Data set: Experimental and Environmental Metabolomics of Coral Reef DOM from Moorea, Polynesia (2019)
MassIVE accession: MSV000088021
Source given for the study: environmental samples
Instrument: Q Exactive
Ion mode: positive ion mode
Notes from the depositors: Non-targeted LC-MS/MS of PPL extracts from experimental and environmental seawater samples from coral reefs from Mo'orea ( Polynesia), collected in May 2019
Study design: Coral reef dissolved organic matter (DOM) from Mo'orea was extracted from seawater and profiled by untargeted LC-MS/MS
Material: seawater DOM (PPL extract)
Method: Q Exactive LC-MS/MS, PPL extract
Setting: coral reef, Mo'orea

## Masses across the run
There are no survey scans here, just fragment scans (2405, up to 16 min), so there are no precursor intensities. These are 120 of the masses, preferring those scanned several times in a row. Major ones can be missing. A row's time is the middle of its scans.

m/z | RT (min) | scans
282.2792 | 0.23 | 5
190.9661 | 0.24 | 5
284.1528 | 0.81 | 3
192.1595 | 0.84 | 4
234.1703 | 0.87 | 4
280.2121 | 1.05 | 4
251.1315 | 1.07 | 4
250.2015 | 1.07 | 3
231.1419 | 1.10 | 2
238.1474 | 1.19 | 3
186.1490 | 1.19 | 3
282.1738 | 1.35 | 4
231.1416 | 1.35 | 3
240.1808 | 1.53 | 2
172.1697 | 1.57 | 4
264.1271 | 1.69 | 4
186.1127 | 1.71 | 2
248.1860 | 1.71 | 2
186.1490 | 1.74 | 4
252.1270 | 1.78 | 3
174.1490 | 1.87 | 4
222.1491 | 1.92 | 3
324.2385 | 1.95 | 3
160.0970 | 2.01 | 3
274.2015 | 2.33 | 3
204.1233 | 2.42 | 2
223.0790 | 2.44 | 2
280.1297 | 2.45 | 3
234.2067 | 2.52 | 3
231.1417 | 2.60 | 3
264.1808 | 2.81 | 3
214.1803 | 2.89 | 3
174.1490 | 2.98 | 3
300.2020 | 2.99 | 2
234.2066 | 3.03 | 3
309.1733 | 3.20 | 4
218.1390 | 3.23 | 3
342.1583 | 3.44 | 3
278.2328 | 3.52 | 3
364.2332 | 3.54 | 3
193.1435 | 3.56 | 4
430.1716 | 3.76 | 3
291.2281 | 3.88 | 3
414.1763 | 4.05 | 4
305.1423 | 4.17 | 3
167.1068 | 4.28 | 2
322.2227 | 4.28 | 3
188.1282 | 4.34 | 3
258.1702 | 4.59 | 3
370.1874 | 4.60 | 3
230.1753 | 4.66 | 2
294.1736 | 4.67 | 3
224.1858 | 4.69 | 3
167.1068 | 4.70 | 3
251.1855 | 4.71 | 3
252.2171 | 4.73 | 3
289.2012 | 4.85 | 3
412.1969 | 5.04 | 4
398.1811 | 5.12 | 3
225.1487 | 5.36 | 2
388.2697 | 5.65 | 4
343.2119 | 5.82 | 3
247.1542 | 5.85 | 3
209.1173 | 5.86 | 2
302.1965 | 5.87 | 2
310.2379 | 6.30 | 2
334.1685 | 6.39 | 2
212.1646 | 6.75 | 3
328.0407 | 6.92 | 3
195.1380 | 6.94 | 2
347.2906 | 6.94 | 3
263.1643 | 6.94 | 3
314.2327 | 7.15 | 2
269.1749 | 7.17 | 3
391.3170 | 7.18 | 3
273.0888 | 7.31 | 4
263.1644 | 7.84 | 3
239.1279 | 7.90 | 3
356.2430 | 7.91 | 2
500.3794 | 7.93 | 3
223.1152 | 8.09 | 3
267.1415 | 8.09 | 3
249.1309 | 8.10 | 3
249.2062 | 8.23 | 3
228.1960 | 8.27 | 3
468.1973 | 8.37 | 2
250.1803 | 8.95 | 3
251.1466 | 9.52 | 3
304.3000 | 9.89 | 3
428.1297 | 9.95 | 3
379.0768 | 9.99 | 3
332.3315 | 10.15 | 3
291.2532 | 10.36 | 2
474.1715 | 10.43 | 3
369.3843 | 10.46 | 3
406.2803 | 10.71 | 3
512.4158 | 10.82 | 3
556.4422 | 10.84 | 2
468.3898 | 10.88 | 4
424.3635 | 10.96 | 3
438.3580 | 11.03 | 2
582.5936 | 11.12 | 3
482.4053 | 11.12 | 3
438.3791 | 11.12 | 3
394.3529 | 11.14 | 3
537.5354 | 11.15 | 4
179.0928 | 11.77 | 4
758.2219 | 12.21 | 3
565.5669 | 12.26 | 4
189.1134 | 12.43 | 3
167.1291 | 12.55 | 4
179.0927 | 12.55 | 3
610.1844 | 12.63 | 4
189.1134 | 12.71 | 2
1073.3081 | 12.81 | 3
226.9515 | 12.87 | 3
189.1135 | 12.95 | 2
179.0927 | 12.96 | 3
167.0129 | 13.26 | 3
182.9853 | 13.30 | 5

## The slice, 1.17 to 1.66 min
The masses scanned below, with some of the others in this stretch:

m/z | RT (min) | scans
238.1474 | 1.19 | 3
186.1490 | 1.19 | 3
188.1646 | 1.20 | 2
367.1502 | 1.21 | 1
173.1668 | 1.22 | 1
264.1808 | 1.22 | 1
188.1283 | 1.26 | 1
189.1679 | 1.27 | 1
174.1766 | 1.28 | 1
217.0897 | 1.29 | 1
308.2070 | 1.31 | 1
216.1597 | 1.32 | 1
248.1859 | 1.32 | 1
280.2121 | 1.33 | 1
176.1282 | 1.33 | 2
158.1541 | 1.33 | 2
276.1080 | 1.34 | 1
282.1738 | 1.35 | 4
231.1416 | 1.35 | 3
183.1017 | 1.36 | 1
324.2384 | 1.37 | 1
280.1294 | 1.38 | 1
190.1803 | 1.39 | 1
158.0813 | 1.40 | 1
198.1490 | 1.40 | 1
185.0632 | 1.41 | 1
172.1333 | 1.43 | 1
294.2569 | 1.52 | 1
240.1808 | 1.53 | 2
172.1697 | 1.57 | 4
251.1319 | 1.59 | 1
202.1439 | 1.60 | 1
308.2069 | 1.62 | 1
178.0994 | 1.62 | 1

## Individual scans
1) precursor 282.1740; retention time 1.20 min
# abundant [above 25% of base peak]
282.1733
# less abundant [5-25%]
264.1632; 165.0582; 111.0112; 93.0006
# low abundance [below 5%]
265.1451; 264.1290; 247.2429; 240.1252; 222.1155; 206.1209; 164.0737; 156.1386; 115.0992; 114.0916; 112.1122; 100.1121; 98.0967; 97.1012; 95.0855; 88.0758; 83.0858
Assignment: Precursor loses H2O to 264.1632. Tentative formulas, best first: C12H28NO4S+ 0.68. Top candidate: [M+H]+ of C12H27NO4S. Under C12H28NO4S+: assigned product ions: 264.1632 C12H26NO3S+, 222.1155 C9H20NO3S+, 206.1209 C9H20NO2S+, 165.0582 C6H13O3S+, 164.0737 C6H14NO2S+, 156.1386 C9H18NO+, 114.0916 C6H12NO+, 112.1122 C7H14N+, 111.0112 C2H7O3S+, 100.1121 C6H14N+, 98.0967 C6H12N+, 97.1012 C7H13+, 95.0855 C7H11+, 93.0006 C2H5O2S+, 88.0758 C4H10NO+, 83.0858 C6H11+. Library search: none.

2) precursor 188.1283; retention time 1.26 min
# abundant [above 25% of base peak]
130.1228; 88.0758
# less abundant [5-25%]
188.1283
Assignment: C9H18NO3+; most likely C9H17NO3 as [M+H]+. No structure assigned.
Peak assignments: 88.0758 C4H10NO+; 130.1228 C7H16NO+ loss of C2H2O2; 188.1283 C9H18NO3+ precursor

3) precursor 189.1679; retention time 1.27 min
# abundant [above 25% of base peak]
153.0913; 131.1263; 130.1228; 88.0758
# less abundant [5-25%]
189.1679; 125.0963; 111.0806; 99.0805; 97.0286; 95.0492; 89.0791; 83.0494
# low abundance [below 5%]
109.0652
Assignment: Composition C10H22NO2+; not identified further. What was isolated is the M+1 isotope of that ion.

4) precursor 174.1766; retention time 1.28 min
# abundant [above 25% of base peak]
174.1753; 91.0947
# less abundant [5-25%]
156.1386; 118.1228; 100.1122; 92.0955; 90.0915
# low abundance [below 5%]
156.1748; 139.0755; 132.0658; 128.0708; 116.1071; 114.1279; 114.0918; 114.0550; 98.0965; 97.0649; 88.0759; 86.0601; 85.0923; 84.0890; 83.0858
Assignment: No formula scored well. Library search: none.

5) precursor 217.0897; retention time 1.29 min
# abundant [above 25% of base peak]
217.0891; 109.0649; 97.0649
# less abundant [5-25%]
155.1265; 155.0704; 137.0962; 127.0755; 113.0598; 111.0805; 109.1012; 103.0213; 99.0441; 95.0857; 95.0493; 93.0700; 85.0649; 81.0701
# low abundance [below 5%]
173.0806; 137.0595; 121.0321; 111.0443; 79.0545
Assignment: Tentative formulas, best first: C10H17O3S+ 0.78. Under C10H17O3S+: assigned product ions: 155.0704 C8H11O3+, 137.0962 C9H13O+, 137.0595 C8H9O2+, 127.0755 C7H11O2+, 121.0321 C4H9O2S+, 113.0598 C6H9O2+, 111.0805 C7H11O+, 111.0443 C6H7O2+, 109.1012 C8H13+, 109.0649 C7H9O+, 103.0213 C4H7OS+, 99.0441 C5H7O2+, 97.0649 C6H9O+, 95.0857 C7H11+, 95.0493 C6H7O+, 93.0700 C7H9+, 85.0649 C5H9O+, 81.0701 C6H9+, 79.0545 C6H7+. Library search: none.

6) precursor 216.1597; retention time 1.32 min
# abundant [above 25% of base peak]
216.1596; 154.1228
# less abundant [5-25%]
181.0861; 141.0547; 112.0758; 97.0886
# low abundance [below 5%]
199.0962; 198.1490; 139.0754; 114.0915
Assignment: Composition C11H22NO3+; not identified further.
Peak assignments: 112.0758 C6H10NO+; 114.0915 C6H12NO+; 139.0754 C8H11O2+; 154.1228 C9H16NO+ loss of C2H6O2; 198.1490 C11H20NO2+ loss of H2O; 216.1596 C11H22NO3+ precursor

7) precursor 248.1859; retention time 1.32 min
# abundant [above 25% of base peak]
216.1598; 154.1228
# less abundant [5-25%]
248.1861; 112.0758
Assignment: Ion formula probably C12H26NO4+.
Peak assignments: 112.0758 C6H10NO+; 154.1228 C9H16NO+; 216.1598 C11H22NO3+ loss of CH4O; 248.1861 C12H26NO4+ precursor

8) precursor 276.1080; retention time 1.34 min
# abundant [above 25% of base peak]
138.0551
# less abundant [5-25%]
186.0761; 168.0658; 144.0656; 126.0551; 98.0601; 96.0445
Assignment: Composition C11H18NO7+; not identified further.
Peak assignments: 96.0445 C5H6NO+; 98.0601 C5H8NO+; 126.0551 C6H8NO2+; 138.0551 C7H8NO2+; 144.0656 C6H10NO3+; 168.0658 C8H10NO3+; 186.0761 C8H12NO4+ loss of C3H6O3

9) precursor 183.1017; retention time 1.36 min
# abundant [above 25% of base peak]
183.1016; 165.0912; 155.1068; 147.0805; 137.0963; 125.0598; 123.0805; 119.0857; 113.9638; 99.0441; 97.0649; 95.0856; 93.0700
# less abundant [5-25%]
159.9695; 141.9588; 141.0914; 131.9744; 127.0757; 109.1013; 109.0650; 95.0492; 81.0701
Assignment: Composition C10H15O3+; not identified further.
Peak assignments: 81.0701 C6H9+; 93.0700 C7H9+ loss of C3H6O3; 95.0492 C6H7O+ loss of C4H8O2; 95.0856 C7H11+ loss of C3H4O3; 97.0649 C6H9O+ loss of C4H6O2; 99.0441 C5H7O2+ loss of C5H8O; 109.0650 C7H9O+ loss of C3H6O2; 109.1013 C8H13+ loss of C2H2O3; 119.0857 C9H11+ loss of CH2O2 + H2O; 123.0805 C8H11O+ loss of C2H4O2; 125.0598 C7H9O2+ loss of C3H6O; 127.0757 C7H11O2+ loss of C3H4O; 137.0963 C9H13O+ loss of CH2O2; 141.0914 C8H13O2+ loss of C2H2O; 147.0805 C10H11O+ loss of 2 H2O; 155.1068 C9H15O2+ loss of CO; 165.0912 C10H13O2+ loss of H2O; 183.1016 C10H15O3+ precursor

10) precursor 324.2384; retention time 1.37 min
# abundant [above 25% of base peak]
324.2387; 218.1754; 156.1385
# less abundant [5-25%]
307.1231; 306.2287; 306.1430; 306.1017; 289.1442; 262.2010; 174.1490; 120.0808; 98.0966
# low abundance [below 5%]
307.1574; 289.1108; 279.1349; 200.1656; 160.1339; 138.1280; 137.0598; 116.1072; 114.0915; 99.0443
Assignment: Composition C15H34NO6+; not identified further.
Peak assignments: 98.0966 C6H12N+; 99.0443 C5H7O2+; 114.0915 C6H12NO+; 116.1072 C6H14NO+; 120.0808 C8H10N+; 137.0598 C8H9O2+; 138.1280 C9H16N+; 156.1385 C9H18NO+; 160.1339 C8H18NO2+; 174.1490 C9H20NO2+; 218.1754 C11H24NO3+; 262.2010 C13H28NO4+ loss of C2H6O2; 306.2287 C15H32NO5+ loss of H2O; 324.2387 C15H34NO6+ precursor

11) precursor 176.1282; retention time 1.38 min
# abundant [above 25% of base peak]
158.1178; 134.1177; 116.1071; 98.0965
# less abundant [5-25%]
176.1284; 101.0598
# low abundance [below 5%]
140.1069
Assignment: C8H18NO3+; most likely C8H17NO3 as [M+H]+. No structure assigned.
Peak assignments: 98.0965 C6H12N+ loss of C2H6O3; 101.0598 C5H9O2+ loss of C3H9NO; 116.1071 C6H14NO+ loss of C2H4O2; 134.1177 C6H16NO2+ loss of C2H2O; 140.1069 C8H14NO+ loss of 2 H2O; 158.1178 C8H16NO2+ loss of H2O; 176.1284 C8H18NO3+ precursor
Chance of each structure for C8H17NO3 [M+H]+: 12% N,N-bis(2-hydroxypropyl)acetamide, CC(=O)N(CC(C)O)CC(C)O; 88% other

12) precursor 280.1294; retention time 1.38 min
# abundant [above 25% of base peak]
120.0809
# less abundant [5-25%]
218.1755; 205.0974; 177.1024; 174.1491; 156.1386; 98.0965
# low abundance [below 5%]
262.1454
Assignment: [M+H]+ of C13H17N3O4; probably Phe-Gly-Gly, NC(Cc1ccccc1)C(=O)NCC(=O)NCC(=O)O or a near isomer.
Peak assignments: 98.0965 C6H12N+; 120.0809 C8H10N+; 177.1024 C10H13N2O+; 205.0974 C11H13N2O2+ loss of C2H5NO2

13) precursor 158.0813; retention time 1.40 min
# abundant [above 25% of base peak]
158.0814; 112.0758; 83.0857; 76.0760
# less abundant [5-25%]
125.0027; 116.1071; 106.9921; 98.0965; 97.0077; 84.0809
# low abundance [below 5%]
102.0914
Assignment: Composition C7H12NO3+; not identified further.
Peak assignments: 76.0760 C3H10NO+ loss of C4H2O2; 83.0857 C6H11+ loss of CHNO3; 84.0809 C5H10N+ loss of C2H2O3; 102.0914 C5H12NO+ loss of C2O2; 112.0758 C6H10NO+ loss of CH2O2; 158.0814 C7H12NO3+ precursor

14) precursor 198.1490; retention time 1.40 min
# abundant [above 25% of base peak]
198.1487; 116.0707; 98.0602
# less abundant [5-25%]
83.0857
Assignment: Composition C11H20NO2+; not identified further.
Peak assignments: 83.0857 C6H11+; 98.0602 C5H8NO+; 116.0707 C5H10NO2+ loss of C6H10; 198.1487 C11H20NO2+ precursor

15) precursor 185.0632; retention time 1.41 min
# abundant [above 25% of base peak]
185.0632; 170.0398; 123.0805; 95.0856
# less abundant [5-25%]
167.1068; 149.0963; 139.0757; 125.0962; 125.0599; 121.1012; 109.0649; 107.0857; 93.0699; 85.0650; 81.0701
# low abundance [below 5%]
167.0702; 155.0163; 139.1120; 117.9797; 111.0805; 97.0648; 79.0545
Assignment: Composition C9H13O2S+; not identified further.
Peak assignments: 79.0545 C6H7+; 81.0701 C6H9+; 85.0650 C5H9O+ loss of C4H4OS; 93.0699 C7H9+ loss of C2H4O2S; 95.0856 C7H11+ loss of C2H2O2S; 97.0648 C6H9O+ loss of C3H4OS; 107.0857 C8H11+ loss of CH2O2S; 109.0649 C7H9O+ loss of C2H4OS; 111.0805 C7H11O+ loss of C2H2OS; 121.1012 C9H13+ loss of O2S; 123.0805 C8H11O+ loss of CH2OS; 125.0599 C7H9O2+ loss of C2H4S; 125.0962 C8H13O+ loss of COS; 139.0757 C8H11O2+ loss of CH2S; 155.0163 C7H7O2S+ loss of C2H6; 170.0398 C8H10O2S+•; 185.0632 C9H13O2S+ precursor

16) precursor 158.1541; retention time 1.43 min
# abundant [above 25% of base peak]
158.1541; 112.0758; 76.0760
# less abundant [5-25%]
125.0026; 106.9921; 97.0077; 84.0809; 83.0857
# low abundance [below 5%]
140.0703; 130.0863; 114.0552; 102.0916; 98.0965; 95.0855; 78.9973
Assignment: C9H20NO+; most likely C9H19NO as [M+H]+. No structure assigned.

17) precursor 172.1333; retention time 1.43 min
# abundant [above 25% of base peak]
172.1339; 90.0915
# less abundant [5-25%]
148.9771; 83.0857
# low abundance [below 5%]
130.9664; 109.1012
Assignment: Composition C9H18NO2+; not identified further. Possibly formed in the source.
Peak assignments: 83.0857 C6H11+ loss of C3H7NO2; 90.0915 C4H12NO+ loss of C5H6O; 109.1012 C8H13+ loss of CH5NO2; 172.1339 C9H18NO2+ precursor

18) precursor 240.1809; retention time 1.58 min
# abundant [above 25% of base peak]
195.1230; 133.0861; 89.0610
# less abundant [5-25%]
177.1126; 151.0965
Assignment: [M+NH4]+ of C10H22O5, probably 3,6,9,12-Tetraoxatetradecan-1-ol, CCOCCOCCOCCOCCO.
Peak assignments: 151.0965 C6H15O4+ from *OCCOCCOCCO; 177.1126 C8H17O4+; 195.1230 C8H19O5+ loss of C2H7N
Chance of each structure for C10H22O5 [M+NH4]+: 72% 3,6,9,12-Tetraoxatetradecan-1-ol, CCOCCOCCOCCOCCO; 28% other

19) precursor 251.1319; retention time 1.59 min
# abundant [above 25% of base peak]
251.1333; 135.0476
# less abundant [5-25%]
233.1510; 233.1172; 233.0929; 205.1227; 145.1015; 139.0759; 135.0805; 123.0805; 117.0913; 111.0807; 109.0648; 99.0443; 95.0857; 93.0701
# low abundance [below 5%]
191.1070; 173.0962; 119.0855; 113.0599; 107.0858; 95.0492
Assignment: Small ions: 145.1015 C11H13+, 119.0855 C9H11+, 117.0913 C6H13O2+, 107.0858 C8H11+, 95.0857 C7H11+, 93.0701 C7H9+. No formula scored well. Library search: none.

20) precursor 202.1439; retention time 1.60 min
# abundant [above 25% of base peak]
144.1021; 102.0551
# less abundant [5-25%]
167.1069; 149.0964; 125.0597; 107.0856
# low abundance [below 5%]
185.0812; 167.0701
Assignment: C10H20NO3+; most likely C10H19NO3 as [M+H]+. No structure assigned.
Peak assignments: 102.0551 C4H8NO2+; 107.0856 C8H11+; 125.0597 C7H9O2+; 144.1021 C7H14NO2+ loss of C3H6O; 149.0964 C10H13O+ loss of 2 H2O + NH3; 167.1069 C10H15O2+ loss of H2O + NH3

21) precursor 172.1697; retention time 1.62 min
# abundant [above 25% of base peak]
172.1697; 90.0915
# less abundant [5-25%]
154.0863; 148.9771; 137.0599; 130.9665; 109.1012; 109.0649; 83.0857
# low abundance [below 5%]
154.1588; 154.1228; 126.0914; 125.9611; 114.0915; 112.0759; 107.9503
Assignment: C10H22NO+; most likely C10H21NO as [M+H]+. No structure assigned.
Peak assignments: 83.0857 C6H11+ loss of C4H11NO; 90.0915 C4H12NO+ loss of C6H10; 109.1012 C8H13+; 114.0915 C6H12NO+ loss of C4H10; 154.1588 C10H20N+ loss of H2O; 172.1697 C10H22NO+ precursor

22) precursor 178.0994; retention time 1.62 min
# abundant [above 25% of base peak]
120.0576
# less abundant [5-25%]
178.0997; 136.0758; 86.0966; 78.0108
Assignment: Ion formula probably C8H17ClNO+.
Peak assignments: 78.0108 C2H5ClN+; 86.0966 C5H12N+ loss of C3H5ClO; 120.0576 C5H11ClN+ loss of C3H6O; 178.0997 C8H17ClNO+ precursor

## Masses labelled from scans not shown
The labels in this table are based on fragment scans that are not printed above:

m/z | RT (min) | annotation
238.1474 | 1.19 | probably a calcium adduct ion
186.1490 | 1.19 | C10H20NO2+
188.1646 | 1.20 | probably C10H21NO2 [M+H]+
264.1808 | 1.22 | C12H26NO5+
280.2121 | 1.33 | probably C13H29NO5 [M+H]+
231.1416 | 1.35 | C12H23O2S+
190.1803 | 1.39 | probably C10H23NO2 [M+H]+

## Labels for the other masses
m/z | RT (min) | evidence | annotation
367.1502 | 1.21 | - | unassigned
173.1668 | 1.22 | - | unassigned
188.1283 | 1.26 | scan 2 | probably C9H17NO3 [M+H]+
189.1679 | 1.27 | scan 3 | perhaps an isotope peak of C10H22NO2+
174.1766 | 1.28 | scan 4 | unassigned
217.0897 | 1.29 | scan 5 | unassigned
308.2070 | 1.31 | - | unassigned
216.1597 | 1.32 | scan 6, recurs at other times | C11H22NO3+ (perhaps background, or a peak's tail)
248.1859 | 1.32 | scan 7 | tentatively C12H26NO4+
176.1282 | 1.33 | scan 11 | probably C8H17NO3 [M+H]+
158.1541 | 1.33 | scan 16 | probably C9H19NO [M+H]+
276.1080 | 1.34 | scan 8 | C11H18NO7+
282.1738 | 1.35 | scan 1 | unassigned
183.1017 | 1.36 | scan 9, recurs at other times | C10H15O3+ (perhaps background, or a peak's tail)
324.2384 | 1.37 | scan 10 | C15H34NO6+
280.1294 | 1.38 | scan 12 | likely Phe-Gly-Gly or an isomer, C13H17N3O4 [M+H]+
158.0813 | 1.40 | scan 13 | C7H12NO3+
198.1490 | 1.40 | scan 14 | C11H20NO2+
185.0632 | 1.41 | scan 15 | C9H13O2S+
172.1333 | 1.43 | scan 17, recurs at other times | C9H18NO2+ (perhaps background, or a peak's tail)
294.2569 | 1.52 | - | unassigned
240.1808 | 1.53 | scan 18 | likely 3,6,9,12-Tetraoxatetradecan-1-ol, C10H22O5 [M+NH4]+, usually a lab contaminant
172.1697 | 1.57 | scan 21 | probably C10H21NO [M+H]+
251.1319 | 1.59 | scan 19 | unassigned
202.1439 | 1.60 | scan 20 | probably C10H19NO3 [M+H]+
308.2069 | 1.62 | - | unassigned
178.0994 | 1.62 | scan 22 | tentatively C8H17ClNO+